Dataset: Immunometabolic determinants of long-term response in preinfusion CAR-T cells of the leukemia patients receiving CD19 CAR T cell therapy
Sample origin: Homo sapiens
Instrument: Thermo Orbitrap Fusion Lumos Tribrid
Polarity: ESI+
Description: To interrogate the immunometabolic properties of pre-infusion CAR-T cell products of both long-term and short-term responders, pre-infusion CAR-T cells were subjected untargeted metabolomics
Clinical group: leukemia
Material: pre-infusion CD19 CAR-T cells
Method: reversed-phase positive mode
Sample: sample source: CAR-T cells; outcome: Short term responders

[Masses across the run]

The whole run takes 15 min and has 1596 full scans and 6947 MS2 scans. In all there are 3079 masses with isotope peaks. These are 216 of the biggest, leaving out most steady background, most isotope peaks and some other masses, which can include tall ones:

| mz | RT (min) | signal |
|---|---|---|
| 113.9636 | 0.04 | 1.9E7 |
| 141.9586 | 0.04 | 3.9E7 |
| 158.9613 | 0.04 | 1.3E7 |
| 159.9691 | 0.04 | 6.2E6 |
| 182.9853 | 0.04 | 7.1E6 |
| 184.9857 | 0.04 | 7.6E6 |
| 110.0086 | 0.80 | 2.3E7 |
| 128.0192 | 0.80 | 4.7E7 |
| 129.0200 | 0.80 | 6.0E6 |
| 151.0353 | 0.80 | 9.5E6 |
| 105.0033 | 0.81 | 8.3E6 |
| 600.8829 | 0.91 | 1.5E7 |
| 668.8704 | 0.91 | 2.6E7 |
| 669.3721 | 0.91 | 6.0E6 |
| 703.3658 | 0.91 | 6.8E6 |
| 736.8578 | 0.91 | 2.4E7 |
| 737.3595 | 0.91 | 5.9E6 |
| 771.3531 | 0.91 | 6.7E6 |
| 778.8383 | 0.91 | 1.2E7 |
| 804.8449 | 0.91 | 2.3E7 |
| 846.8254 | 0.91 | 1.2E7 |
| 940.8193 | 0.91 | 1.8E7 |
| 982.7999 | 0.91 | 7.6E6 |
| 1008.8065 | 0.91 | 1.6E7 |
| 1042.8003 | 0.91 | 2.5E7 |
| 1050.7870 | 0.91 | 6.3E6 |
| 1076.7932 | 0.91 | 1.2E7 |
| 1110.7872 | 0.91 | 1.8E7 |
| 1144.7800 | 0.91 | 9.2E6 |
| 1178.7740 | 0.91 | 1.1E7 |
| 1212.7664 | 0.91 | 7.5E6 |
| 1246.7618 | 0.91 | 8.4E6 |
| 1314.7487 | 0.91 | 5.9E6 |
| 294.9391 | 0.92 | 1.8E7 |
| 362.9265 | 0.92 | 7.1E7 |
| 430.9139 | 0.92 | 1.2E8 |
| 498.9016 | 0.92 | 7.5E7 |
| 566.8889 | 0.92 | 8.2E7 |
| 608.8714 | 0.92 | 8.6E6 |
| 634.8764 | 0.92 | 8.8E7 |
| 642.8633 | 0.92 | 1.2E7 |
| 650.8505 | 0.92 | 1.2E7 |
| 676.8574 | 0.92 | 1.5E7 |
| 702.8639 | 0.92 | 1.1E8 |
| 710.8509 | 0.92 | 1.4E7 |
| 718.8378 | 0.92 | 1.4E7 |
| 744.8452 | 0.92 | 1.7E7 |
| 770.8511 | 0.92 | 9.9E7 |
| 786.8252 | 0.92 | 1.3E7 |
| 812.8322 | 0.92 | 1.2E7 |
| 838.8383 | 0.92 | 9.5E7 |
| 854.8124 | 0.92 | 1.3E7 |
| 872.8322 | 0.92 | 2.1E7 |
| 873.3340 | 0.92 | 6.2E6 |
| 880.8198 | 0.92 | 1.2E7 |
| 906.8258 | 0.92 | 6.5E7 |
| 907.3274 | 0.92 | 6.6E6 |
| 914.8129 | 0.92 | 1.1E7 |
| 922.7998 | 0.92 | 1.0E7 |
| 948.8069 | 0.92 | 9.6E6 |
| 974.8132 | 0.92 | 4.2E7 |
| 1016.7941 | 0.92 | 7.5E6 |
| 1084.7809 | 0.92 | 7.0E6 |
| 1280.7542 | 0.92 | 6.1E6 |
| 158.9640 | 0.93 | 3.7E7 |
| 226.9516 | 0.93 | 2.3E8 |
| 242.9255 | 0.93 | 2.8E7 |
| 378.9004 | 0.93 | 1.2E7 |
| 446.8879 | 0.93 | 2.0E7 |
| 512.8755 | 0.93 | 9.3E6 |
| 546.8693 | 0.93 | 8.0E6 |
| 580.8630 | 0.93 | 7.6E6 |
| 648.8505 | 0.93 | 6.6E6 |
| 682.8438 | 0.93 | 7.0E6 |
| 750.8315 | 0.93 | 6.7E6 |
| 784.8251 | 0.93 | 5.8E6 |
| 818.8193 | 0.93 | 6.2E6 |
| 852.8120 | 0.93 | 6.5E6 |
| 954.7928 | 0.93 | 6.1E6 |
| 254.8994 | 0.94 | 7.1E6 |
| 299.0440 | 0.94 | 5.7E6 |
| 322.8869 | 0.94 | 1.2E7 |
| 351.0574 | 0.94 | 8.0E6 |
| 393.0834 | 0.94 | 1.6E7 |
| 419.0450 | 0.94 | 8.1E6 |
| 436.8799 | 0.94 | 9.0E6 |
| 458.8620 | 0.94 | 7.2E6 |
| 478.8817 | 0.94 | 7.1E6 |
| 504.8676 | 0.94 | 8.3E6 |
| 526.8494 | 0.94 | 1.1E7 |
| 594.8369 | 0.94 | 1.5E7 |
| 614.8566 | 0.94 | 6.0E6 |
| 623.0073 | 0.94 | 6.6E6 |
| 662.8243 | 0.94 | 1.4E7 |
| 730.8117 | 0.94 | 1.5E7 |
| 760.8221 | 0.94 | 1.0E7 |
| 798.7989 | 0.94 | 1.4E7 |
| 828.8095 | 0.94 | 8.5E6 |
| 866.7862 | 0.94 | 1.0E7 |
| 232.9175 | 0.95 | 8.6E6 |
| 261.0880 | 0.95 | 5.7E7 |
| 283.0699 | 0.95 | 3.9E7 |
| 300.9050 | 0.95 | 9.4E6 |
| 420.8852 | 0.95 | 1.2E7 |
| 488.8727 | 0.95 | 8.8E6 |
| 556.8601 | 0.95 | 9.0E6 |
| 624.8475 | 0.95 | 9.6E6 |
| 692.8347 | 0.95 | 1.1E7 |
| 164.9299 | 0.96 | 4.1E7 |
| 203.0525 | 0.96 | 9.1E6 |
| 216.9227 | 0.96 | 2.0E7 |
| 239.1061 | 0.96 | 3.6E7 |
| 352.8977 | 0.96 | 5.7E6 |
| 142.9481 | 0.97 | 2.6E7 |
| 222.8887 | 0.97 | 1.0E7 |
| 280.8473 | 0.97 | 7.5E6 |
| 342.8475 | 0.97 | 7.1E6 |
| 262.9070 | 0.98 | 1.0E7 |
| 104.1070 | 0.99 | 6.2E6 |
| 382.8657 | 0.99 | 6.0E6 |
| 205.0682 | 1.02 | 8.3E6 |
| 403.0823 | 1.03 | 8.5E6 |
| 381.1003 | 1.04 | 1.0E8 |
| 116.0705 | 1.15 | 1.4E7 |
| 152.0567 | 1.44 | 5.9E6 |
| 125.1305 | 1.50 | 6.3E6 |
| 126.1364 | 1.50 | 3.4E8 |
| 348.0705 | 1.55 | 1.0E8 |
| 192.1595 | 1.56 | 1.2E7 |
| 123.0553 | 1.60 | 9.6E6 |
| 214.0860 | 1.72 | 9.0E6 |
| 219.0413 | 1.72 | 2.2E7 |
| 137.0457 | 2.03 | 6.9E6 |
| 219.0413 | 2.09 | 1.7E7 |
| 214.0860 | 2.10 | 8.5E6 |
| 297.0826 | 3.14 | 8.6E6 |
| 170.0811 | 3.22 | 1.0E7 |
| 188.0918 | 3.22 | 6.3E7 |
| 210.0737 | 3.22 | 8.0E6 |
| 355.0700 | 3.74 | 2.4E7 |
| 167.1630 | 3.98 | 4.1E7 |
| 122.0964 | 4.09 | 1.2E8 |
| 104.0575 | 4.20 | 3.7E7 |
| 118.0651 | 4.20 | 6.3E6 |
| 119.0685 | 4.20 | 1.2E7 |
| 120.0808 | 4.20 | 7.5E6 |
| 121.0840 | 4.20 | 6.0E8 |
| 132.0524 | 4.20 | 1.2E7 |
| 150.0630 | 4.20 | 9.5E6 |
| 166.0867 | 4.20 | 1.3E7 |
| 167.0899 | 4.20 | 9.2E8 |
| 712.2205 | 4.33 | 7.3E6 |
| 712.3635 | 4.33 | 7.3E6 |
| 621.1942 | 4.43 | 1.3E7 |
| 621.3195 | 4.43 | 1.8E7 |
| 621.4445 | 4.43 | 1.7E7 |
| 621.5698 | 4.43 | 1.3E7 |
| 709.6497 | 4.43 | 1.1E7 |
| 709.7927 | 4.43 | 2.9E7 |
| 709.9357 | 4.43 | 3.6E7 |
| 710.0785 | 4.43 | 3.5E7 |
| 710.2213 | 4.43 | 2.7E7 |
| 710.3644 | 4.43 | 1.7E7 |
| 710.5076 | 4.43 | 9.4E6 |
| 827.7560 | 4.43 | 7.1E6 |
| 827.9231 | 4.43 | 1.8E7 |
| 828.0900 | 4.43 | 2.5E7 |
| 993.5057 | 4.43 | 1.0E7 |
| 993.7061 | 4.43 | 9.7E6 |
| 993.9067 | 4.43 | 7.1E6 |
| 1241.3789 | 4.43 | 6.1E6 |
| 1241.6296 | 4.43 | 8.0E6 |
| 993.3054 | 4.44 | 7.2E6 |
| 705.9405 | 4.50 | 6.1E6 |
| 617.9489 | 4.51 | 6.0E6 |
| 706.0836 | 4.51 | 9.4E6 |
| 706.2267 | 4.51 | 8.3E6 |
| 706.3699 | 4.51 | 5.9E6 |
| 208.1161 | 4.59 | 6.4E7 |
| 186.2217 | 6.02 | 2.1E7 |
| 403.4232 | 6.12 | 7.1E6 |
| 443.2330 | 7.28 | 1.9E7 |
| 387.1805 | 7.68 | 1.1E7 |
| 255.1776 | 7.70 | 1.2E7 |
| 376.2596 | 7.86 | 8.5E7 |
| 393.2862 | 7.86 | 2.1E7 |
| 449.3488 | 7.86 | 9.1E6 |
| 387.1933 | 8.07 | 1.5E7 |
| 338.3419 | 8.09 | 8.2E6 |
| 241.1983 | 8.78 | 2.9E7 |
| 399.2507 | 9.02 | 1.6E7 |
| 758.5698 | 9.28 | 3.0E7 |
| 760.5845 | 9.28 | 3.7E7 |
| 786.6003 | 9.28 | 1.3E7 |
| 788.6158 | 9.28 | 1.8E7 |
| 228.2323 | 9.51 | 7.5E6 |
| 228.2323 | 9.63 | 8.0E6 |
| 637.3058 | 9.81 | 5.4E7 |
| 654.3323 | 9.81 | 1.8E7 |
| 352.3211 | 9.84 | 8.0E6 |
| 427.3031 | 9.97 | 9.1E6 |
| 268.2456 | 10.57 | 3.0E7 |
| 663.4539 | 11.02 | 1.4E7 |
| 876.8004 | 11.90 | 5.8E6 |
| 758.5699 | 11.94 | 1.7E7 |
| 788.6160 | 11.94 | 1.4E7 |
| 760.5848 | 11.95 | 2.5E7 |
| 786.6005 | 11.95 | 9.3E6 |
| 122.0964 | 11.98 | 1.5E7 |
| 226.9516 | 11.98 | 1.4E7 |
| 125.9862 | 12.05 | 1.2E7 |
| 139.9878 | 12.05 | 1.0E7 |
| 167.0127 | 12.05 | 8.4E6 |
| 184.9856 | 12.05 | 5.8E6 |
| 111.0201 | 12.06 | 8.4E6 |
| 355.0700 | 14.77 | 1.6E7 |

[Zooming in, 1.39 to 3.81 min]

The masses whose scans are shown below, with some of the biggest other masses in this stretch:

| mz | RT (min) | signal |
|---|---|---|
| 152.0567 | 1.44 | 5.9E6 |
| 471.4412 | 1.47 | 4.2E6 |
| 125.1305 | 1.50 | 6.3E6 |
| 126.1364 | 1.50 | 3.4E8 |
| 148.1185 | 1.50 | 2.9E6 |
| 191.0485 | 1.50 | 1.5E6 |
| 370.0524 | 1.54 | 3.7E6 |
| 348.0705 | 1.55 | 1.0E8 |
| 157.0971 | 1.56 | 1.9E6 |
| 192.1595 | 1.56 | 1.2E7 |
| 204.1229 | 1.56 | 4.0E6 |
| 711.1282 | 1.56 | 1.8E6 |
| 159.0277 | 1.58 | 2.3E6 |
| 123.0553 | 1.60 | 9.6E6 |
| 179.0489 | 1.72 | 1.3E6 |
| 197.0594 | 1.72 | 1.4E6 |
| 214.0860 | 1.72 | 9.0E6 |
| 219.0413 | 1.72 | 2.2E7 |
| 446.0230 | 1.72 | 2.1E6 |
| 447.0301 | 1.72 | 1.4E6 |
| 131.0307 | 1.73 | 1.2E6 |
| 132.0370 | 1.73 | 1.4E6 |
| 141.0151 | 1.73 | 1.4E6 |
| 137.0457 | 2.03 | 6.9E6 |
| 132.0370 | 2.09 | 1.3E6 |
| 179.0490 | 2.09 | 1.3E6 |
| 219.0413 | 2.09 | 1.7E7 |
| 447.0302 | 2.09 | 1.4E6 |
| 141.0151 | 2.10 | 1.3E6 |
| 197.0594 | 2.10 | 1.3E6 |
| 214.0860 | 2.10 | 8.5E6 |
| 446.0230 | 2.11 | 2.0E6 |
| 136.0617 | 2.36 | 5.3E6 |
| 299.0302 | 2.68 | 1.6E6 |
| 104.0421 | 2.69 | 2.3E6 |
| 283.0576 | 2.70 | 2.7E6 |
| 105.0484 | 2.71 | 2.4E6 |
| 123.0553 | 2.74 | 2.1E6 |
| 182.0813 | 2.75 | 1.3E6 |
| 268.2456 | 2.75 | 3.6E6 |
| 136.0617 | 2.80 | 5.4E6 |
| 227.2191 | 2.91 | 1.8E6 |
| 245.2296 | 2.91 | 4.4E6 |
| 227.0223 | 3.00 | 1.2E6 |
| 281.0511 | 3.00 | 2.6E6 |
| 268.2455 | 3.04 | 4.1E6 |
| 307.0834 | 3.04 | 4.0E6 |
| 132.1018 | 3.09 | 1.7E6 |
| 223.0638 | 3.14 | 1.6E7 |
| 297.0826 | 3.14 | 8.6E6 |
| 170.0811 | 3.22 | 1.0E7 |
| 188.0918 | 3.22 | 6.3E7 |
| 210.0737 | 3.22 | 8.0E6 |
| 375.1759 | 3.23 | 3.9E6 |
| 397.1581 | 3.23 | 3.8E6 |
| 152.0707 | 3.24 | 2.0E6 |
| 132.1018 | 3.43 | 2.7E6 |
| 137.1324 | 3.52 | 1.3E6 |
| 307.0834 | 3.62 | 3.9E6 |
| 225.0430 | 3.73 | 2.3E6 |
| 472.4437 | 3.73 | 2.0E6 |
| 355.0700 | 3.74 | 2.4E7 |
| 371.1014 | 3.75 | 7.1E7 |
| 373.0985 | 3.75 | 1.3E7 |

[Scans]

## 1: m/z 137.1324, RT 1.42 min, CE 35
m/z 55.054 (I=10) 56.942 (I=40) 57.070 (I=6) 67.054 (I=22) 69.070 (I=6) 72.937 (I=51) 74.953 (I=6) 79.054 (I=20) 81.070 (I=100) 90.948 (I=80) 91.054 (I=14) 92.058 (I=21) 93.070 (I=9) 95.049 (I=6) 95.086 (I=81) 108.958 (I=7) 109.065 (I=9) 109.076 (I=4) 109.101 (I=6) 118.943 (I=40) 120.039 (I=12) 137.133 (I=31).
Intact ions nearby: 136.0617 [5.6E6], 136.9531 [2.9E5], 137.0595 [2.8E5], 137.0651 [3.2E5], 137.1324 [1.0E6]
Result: Peaks explained: 95.086 C7H11+, 93.070 C7H9+, 81.070 C6H9+, 79.054 C6H7+, 67.054 C5H7+, 55.054 C4H7+. Composition C10H17+; not identified further. The spectrum may be mixed.

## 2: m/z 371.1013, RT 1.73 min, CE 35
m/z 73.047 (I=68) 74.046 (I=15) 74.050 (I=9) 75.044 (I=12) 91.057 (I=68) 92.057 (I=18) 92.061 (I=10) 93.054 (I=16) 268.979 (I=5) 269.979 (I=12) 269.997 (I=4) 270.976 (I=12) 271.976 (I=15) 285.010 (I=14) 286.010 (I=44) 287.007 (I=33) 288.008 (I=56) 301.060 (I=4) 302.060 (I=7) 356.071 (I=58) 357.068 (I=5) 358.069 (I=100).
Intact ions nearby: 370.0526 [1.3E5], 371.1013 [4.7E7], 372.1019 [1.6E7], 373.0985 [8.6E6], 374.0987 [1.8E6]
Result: Likely metal adduct ion. Estimated probability 0.50.

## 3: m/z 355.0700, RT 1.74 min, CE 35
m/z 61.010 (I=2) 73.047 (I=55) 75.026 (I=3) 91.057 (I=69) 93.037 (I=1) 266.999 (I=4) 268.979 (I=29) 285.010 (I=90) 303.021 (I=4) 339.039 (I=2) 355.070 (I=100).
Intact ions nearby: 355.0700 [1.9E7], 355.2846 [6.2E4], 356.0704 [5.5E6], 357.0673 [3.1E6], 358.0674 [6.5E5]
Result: Likely siloxane background ion. Estimated probability 0.95.

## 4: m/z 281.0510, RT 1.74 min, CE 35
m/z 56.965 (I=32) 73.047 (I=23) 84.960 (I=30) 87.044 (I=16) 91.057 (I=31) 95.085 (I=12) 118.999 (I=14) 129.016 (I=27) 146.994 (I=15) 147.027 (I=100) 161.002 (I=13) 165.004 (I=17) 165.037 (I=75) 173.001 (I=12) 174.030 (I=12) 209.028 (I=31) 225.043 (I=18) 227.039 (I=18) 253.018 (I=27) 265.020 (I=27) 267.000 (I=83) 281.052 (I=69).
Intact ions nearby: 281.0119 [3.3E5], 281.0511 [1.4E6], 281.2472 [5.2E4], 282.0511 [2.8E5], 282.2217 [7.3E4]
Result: Likely siloxane background ion. Estimated probability 0.95.

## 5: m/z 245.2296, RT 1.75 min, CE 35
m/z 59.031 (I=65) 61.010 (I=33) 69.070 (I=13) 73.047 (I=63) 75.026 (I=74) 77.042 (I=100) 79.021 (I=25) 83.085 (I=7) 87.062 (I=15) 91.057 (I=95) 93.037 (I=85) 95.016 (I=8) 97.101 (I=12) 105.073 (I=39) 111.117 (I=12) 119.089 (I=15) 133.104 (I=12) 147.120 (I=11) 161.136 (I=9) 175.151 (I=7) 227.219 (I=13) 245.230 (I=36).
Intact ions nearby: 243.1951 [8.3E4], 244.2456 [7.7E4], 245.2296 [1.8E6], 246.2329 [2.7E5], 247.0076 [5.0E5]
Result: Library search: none. No formula scored well. Neutral losses: H2O to 227.219.

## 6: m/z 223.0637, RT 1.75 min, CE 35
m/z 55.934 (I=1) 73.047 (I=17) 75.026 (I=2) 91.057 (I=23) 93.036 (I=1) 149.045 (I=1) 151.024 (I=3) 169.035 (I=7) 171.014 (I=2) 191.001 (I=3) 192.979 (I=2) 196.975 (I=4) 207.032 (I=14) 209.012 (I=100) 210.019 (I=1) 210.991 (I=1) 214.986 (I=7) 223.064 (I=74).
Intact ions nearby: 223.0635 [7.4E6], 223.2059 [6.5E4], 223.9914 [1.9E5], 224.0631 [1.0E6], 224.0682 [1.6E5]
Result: Likely metal adduct ion. Estimated probability 0.55.

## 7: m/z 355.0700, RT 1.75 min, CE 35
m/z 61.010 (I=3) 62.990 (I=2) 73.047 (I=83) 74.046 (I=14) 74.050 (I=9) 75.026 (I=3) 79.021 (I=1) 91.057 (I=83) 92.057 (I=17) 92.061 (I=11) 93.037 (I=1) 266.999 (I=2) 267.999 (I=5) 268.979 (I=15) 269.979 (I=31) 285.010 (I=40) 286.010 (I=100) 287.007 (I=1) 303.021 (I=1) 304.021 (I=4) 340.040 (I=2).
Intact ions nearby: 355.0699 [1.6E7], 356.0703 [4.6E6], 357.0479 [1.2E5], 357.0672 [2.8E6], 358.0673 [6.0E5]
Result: Likely siloxane background ion. A better scan would help confirm this. Estimated probability 0.93.

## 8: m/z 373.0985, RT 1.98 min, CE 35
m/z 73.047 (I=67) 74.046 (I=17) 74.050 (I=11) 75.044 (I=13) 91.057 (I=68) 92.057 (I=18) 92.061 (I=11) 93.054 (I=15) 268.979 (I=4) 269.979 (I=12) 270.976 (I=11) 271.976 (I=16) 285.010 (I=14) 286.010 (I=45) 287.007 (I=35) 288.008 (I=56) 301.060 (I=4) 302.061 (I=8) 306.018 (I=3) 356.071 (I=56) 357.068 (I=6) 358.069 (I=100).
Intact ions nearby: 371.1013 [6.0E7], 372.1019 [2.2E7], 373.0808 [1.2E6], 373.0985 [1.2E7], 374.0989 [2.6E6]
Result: Likely siloxane background ion. A better scan would help confirm this. Estimated probability 0.93.

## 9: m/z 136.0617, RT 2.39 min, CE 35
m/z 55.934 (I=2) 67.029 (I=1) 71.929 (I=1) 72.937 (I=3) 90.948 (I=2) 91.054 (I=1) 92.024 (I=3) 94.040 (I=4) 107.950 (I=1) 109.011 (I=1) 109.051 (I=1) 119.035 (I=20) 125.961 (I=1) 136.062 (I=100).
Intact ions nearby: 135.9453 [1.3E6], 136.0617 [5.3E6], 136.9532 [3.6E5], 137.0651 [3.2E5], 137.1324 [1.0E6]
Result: Assigned product ions: 119.035 C5H3N4+, 94.040 C4H4N3+. Composition C5H6N5+; not identified further. Estimated probability 1.00.

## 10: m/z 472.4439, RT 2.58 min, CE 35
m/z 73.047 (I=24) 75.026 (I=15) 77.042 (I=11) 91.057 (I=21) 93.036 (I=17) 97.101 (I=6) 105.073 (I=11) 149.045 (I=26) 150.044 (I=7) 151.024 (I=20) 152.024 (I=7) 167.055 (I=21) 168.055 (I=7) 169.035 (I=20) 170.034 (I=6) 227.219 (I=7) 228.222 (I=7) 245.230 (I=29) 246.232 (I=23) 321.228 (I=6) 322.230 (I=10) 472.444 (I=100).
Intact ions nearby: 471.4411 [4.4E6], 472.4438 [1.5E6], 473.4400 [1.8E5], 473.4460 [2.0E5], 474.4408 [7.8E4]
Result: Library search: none. No formula scored well. Small ions: 168.055 C10H6N3+, 149.045 C5H9O5+, 97.101 C7H13+.

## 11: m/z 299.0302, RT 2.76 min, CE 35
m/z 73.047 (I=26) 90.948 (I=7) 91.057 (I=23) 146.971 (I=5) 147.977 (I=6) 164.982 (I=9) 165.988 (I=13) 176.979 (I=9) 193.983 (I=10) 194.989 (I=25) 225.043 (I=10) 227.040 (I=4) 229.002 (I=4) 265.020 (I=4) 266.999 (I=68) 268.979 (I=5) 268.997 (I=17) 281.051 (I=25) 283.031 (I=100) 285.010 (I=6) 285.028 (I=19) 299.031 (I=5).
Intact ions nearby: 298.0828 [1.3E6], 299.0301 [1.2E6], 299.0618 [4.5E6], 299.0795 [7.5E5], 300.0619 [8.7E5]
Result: Likely siloxane background ion. Estimated probability 0.95. The spectrum may be mixed.

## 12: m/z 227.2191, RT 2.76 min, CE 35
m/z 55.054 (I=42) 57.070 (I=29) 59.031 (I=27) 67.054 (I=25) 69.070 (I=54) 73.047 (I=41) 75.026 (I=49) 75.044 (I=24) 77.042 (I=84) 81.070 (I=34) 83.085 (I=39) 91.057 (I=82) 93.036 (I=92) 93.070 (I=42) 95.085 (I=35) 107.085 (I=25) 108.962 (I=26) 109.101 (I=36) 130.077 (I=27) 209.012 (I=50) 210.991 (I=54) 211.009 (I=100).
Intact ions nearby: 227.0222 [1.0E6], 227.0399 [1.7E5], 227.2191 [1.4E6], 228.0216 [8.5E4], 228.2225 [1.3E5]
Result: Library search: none. No formula scored well.

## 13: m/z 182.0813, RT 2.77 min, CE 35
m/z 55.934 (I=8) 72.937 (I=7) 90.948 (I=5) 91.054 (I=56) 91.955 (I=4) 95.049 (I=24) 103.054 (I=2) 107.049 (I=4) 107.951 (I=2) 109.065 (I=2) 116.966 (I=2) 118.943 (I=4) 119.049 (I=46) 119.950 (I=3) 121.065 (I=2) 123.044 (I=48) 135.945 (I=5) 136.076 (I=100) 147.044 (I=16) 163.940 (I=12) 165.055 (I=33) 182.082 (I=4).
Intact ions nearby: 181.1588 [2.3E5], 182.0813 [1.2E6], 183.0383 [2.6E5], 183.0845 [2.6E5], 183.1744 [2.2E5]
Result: Assigned ions: 136.076 C8H10NO+, 123.044 C7H7O2+, 119.049 C8H7O+, 91.054 C7H7+. Neutral formula C9H11NO3 ([M+H]+); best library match Tyrosine, SMILES NC(Cc1ccc(O)cc1)C(=O)O.

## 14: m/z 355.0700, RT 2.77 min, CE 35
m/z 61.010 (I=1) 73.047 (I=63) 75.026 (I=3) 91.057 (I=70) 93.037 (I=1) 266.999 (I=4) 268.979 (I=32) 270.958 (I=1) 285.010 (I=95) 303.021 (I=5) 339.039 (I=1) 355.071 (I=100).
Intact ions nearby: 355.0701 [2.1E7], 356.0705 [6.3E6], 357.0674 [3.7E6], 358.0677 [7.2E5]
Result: Likely siloxane background ion. Estimated probability 0.95.

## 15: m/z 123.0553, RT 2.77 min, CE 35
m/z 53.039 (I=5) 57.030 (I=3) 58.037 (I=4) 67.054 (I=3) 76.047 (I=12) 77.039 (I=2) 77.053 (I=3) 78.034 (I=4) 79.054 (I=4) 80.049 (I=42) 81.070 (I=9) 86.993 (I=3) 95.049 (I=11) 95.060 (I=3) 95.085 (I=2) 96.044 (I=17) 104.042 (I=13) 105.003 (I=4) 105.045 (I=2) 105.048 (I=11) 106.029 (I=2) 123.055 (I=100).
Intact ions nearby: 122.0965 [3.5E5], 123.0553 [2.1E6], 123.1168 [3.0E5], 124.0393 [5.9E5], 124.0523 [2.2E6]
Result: Peaks explained: 96.044 C5H6NO+, 95.060 C5H7N2+, 80.049 C5H6N+, 78.034 C5H4N+, 67.054 C5H7+, 53.039 C4H5+. [M+H]+ of C6H6N2O, probably Nicotinamide, NC(=O)c1cccnc1. Estimated probability 0.84.
Possible structures for C6H6N2O [M+H]+ (probability): Nicotinamide, NC(=O)c1cccnc1, p=0.84 | 5-ethenyl-1H-pyrimidin-2-one, C=Cc1cnc(=O)[nH]c1, p=0.03 | 2,4-diazabicyclo[4.2.0]octa-1(6),4-dien-3-one, O=c1ncc2c([nH]1)CC2, p=0.03 | something else, p=0.10

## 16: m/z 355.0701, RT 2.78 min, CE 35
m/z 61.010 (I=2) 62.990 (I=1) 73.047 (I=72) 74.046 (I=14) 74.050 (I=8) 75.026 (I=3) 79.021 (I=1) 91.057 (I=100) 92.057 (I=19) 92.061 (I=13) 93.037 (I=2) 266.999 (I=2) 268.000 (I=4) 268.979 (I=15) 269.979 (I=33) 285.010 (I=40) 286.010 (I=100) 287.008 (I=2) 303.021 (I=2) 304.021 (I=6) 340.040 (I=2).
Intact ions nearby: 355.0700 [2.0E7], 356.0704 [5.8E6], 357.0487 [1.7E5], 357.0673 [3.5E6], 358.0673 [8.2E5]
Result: Likely siloxane background ion. A better scan would help confirm this. Estimated probability 0.93.

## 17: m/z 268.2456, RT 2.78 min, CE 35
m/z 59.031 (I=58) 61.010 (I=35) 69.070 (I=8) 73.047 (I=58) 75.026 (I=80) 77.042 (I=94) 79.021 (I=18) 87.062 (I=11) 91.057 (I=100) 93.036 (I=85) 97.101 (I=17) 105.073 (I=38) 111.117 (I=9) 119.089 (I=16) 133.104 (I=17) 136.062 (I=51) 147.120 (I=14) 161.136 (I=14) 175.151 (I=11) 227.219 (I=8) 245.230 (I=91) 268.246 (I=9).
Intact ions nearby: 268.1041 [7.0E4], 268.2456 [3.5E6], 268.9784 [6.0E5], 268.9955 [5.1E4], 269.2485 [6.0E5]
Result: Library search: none. No formula scored well.

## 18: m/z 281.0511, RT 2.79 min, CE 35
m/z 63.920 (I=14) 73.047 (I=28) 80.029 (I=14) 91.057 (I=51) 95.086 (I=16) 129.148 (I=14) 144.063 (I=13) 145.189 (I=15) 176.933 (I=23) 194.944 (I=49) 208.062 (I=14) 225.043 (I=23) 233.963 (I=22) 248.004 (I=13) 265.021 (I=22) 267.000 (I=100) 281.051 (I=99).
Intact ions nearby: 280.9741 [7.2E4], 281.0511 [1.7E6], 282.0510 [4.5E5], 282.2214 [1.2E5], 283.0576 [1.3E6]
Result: Likely siloxane background ion. A better scan would help confirm this. Estimated probability 0.93.

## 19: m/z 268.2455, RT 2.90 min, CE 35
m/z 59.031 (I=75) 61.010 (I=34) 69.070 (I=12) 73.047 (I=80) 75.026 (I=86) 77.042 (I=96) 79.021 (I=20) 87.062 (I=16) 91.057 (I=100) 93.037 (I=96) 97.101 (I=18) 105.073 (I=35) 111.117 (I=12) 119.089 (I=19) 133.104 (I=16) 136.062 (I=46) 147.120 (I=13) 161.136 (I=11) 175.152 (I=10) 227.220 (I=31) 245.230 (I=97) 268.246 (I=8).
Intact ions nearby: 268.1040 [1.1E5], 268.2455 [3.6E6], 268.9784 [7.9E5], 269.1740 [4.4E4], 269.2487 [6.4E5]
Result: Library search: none. No formula scored well.

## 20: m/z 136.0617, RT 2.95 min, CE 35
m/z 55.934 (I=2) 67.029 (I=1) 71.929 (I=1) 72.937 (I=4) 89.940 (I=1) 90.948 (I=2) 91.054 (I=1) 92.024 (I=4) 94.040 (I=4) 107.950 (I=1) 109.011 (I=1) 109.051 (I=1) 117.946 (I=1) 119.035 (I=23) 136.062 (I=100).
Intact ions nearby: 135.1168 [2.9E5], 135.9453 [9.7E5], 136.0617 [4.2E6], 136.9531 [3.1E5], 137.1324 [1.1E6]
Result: Fragment formulas: 119.035 C5H3N4+, 109.051 C4H5N4+, 94.040 C4H4N3+, 92.024 C4H2N3+, 67.029 C3H3N2+. Composition C5H6N5+; not identified further. Estimated probability 1.00. Likely class: Imidazopyrimidines.

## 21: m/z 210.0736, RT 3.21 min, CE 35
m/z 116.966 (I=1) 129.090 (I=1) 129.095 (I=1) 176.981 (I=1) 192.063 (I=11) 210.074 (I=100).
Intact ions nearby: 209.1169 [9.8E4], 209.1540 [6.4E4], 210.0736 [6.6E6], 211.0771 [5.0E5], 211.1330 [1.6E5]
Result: Composition C8H13NNaO4+; not identified further. Estimated probability 0.90.

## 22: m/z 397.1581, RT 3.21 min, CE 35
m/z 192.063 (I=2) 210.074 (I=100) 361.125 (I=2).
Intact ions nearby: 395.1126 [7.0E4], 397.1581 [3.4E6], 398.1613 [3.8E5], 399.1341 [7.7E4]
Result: Appears at about the same time as scan 21, and the two masses fit one molecule, C8H13NO4, as [M+Na]+ there and [2M+Na]+ here. That would make the ion C16H26N2NaO8+.

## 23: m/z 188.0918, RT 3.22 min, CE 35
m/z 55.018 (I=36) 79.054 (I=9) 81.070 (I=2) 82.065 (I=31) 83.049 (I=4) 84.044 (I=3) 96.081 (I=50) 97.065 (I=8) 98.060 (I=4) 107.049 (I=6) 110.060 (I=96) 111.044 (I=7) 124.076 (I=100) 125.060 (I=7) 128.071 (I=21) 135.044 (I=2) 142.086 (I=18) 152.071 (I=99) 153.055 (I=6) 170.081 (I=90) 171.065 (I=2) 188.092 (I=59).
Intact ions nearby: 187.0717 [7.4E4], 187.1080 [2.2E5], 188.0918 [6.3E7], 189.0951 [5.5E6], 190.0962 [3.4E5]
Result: Appears at about the same time as scan 21, and together they fit one molecule, C8H13NO4, as [M+Na]+ there and [M+H]+ here. That would make the ion C8H14NO4+.

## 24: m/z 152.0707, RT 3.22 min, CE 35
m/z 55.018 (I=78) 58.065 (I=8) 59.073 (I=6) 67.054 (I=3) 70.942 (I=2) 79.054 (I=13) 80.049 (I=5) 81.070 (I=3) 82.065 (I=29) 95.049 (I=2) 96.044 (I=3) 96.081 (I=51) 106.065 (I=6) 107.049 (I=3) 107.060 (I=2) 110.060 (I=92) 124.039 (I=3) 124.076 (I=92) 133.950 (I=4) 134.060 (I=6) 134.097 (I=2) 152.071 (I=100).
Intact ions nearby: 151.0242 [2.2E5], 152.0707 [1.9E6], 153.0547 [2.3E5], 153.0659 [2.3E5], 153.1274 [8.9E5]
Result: Assigned ions: 124.076 C7H10NO+, 110.060 C6H8NO+, 55.018 C3H3O+. Composition C8H10NO2+; not identified further. Possibly formed in the source. Estimated probability 0.99.

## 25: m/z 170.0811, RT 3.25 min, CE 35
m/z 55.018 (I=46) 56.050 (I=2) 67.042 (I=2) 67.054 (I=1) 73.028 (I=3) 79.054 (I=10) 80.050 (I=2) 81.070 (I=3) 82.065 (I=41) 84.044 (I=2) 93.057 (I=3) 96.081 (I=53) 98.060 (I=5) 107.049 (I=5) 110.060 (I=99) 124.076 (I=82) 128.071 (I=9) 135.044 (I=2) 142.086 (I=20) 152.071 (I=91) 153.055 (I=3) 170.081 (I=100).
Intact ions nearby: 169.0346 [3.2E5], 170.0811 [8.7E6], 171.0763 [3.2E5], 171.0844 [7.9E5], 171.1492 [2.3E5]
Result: Fragment formulas: 152.071 C8H10NO2+, 124.076 C7H10NO+, 110.060 C6H8NO+. Composition C8H12NO3+; not identified further. Estimated probability 1.00.

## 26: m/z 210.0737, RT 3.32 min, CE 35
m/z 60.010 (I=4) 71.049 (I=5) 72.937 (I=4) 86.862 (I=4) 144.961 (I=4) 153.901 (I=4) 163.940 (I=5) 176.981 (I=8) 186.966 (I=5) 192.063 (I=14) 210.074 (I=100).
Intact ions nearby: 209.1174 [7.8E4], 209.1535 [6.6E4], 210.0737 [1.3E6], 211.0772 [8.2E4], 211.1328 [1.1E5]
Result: Composition C8H13NNaO4+; not identified further. A better scan would help confirm this.

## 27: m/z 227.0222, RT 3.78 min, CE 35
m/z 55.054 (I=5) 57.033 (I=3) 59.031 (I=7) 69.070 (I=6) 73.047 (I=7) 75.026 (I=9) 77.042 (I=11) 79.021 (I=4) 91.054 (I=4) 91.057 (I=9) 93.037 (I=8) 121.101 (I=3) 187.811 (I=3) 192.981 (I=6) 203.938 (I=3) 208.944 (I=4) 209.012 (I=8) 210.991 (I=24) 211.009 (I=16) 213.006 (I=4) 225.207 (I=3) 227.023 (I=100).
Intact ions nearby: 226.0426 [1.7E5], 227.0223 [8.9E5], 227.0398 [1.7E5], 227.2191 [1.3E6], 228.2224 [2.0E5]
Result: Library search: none. No formula scored well. Neutral losses: H2O to 209.012. Small ions: 91.054 C7H7+, 69.070 C5H9+, 57.033 C3H5O+, 55.054 C4H7+. The spectrum may be mixed.

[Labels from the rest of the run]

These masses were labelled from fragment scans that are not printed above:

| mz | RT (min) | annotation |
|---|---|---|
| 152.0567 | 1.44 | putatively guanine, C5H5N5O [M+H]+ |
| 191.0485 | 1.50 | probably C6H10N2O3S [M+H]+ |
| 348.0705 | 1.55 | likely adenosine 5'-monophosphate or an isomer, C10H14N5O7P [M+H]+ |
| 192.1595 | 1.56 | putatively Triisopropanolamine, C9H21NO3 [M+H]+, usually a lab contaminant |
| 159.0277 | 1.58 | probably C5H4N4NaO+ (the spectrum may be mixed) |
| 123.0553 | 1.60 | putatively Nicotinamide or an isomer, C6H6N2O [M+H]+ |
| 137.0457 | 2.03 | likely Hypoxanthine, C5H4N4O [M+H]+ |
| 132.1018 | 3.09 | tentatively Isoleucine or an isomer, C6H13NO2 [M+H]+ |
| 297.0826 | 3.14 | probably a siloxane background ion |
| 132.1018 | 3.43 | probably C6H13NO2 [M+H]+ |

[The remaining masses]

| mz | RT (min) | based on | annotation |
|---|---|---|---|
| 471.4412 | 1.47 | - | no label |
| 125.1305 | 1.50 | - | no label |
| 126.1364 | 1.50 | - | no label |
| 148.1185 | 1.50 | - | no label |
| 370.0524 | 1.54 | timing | probably [M+Na]+ of the molecule that gives 348.0705 (likely adenosine 5'-monophosphate or an isomer) |
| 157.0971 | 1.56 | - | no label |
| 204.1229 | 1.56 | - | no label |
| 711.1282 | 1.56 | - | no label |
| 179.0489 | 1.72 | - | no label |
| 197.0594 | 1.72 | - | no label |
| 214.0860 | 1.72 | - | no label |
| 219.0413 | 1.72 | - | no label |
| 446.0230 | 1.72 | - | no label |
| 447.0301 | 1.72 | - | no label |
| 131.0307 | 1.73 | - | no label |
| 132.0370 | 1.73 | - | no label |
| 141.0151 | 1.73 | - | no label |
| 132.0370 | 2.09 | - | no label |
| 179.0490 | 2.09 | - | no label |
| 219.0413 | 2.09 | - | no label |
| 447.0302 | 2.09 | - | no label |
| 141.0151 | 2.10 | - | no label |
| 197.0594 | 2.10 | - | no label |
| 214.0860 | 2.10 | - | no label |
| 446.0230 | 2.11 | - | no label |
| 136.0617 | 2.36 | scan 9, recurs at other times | C5H6N5+ (perhaps background, or a peak's tail) |
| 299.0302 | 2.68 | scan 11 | probably a siloxane background ion |
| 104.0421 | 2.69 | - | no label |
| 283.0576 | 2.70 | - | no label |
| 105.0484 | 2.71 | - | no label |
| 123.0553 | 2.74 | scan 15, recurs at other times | likely Nicotinamide, C6H6N2O [M+H]+ (perhaps background, or a peak's tail) |
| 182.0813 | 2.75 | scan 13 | putatively Tyrosine, C9H11NO3 [M+H]+ |
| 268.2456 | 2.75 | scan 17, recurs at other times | no label (perhaps background, or a peak's tail) |
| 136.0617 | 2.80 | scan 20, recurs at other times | C5H6N5+ (perhaps background, or a peak's tail) |
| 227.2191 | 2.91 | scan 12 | no label |
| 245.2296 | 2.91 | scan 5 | no label |
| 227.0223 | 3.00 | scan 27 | no label |
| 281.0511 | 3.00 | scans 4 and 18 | probably a siloxane background ion |
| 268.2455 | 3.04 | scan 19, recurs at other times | no label (perhaps background, or a peak's tail) |
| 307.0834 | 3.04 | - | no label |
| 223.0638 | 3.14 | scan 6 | probably a metal adduct ion |
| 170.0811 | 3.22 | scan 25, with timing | probably [M+H-H2O]+ of the molecule that gives 188.0918 (C8H13NO4) |
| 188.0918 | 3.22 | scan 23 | C8H14NO4+, which with 210.0737, 170.0811, 152.0707, 375.1759 and 397.1581 fits [M+H]+ of C8H13NO4 |
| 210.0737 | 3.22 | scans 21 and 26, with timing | probably [M+Na]+ of the molecule that gives 188.0918 (C8H13NO4) |
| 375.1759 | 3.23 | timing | probably [2M+H]+ of the molecule that gives 188.0918 (C8H13NO4) |
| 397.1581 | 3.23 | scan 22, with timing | probably [2M+Na]+ of the molecule that gives 188.0918 (C8H13NO4) |
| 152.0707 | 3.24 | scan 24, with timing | probably [M+H-2H2O]+ of the molecule that gives 188.0918 (C8H13NO4) |
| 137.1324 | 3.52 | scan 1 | probably C10H17+ (the spectrum may be mixed) |
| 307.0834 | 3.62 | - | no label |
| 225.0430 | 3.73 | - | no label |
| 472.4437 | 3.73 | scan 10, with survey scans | probably an isotope peak of 471.4411 |
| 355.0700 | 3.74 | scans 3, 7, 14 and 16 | probably a siloxane background ion |
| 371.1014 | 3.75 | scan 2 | probably a metal adduct ion |
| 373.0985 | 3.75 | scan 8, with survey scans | probably an isotope peak of 371.1014 |

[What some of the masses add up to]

- At 1.55 min, 2 masses probably come from one molecule, likely adenosine 5'-monophosphate or an isomer (C10H14N5O7P): 348.0705 [M+H]+ and 370.0524 [M+Na]+.
- At 3.22 min, 6 masses probably come from one molecule, C8H13NO4: 188.0918 [M+H]+, 210.0737 [M+Na]+, 170.0811 [M+H-H2O]+, 152.0707 [M+H-2H2O]+, 375.1759 [2M+H]+ and 397.1581 [2M+Na]+.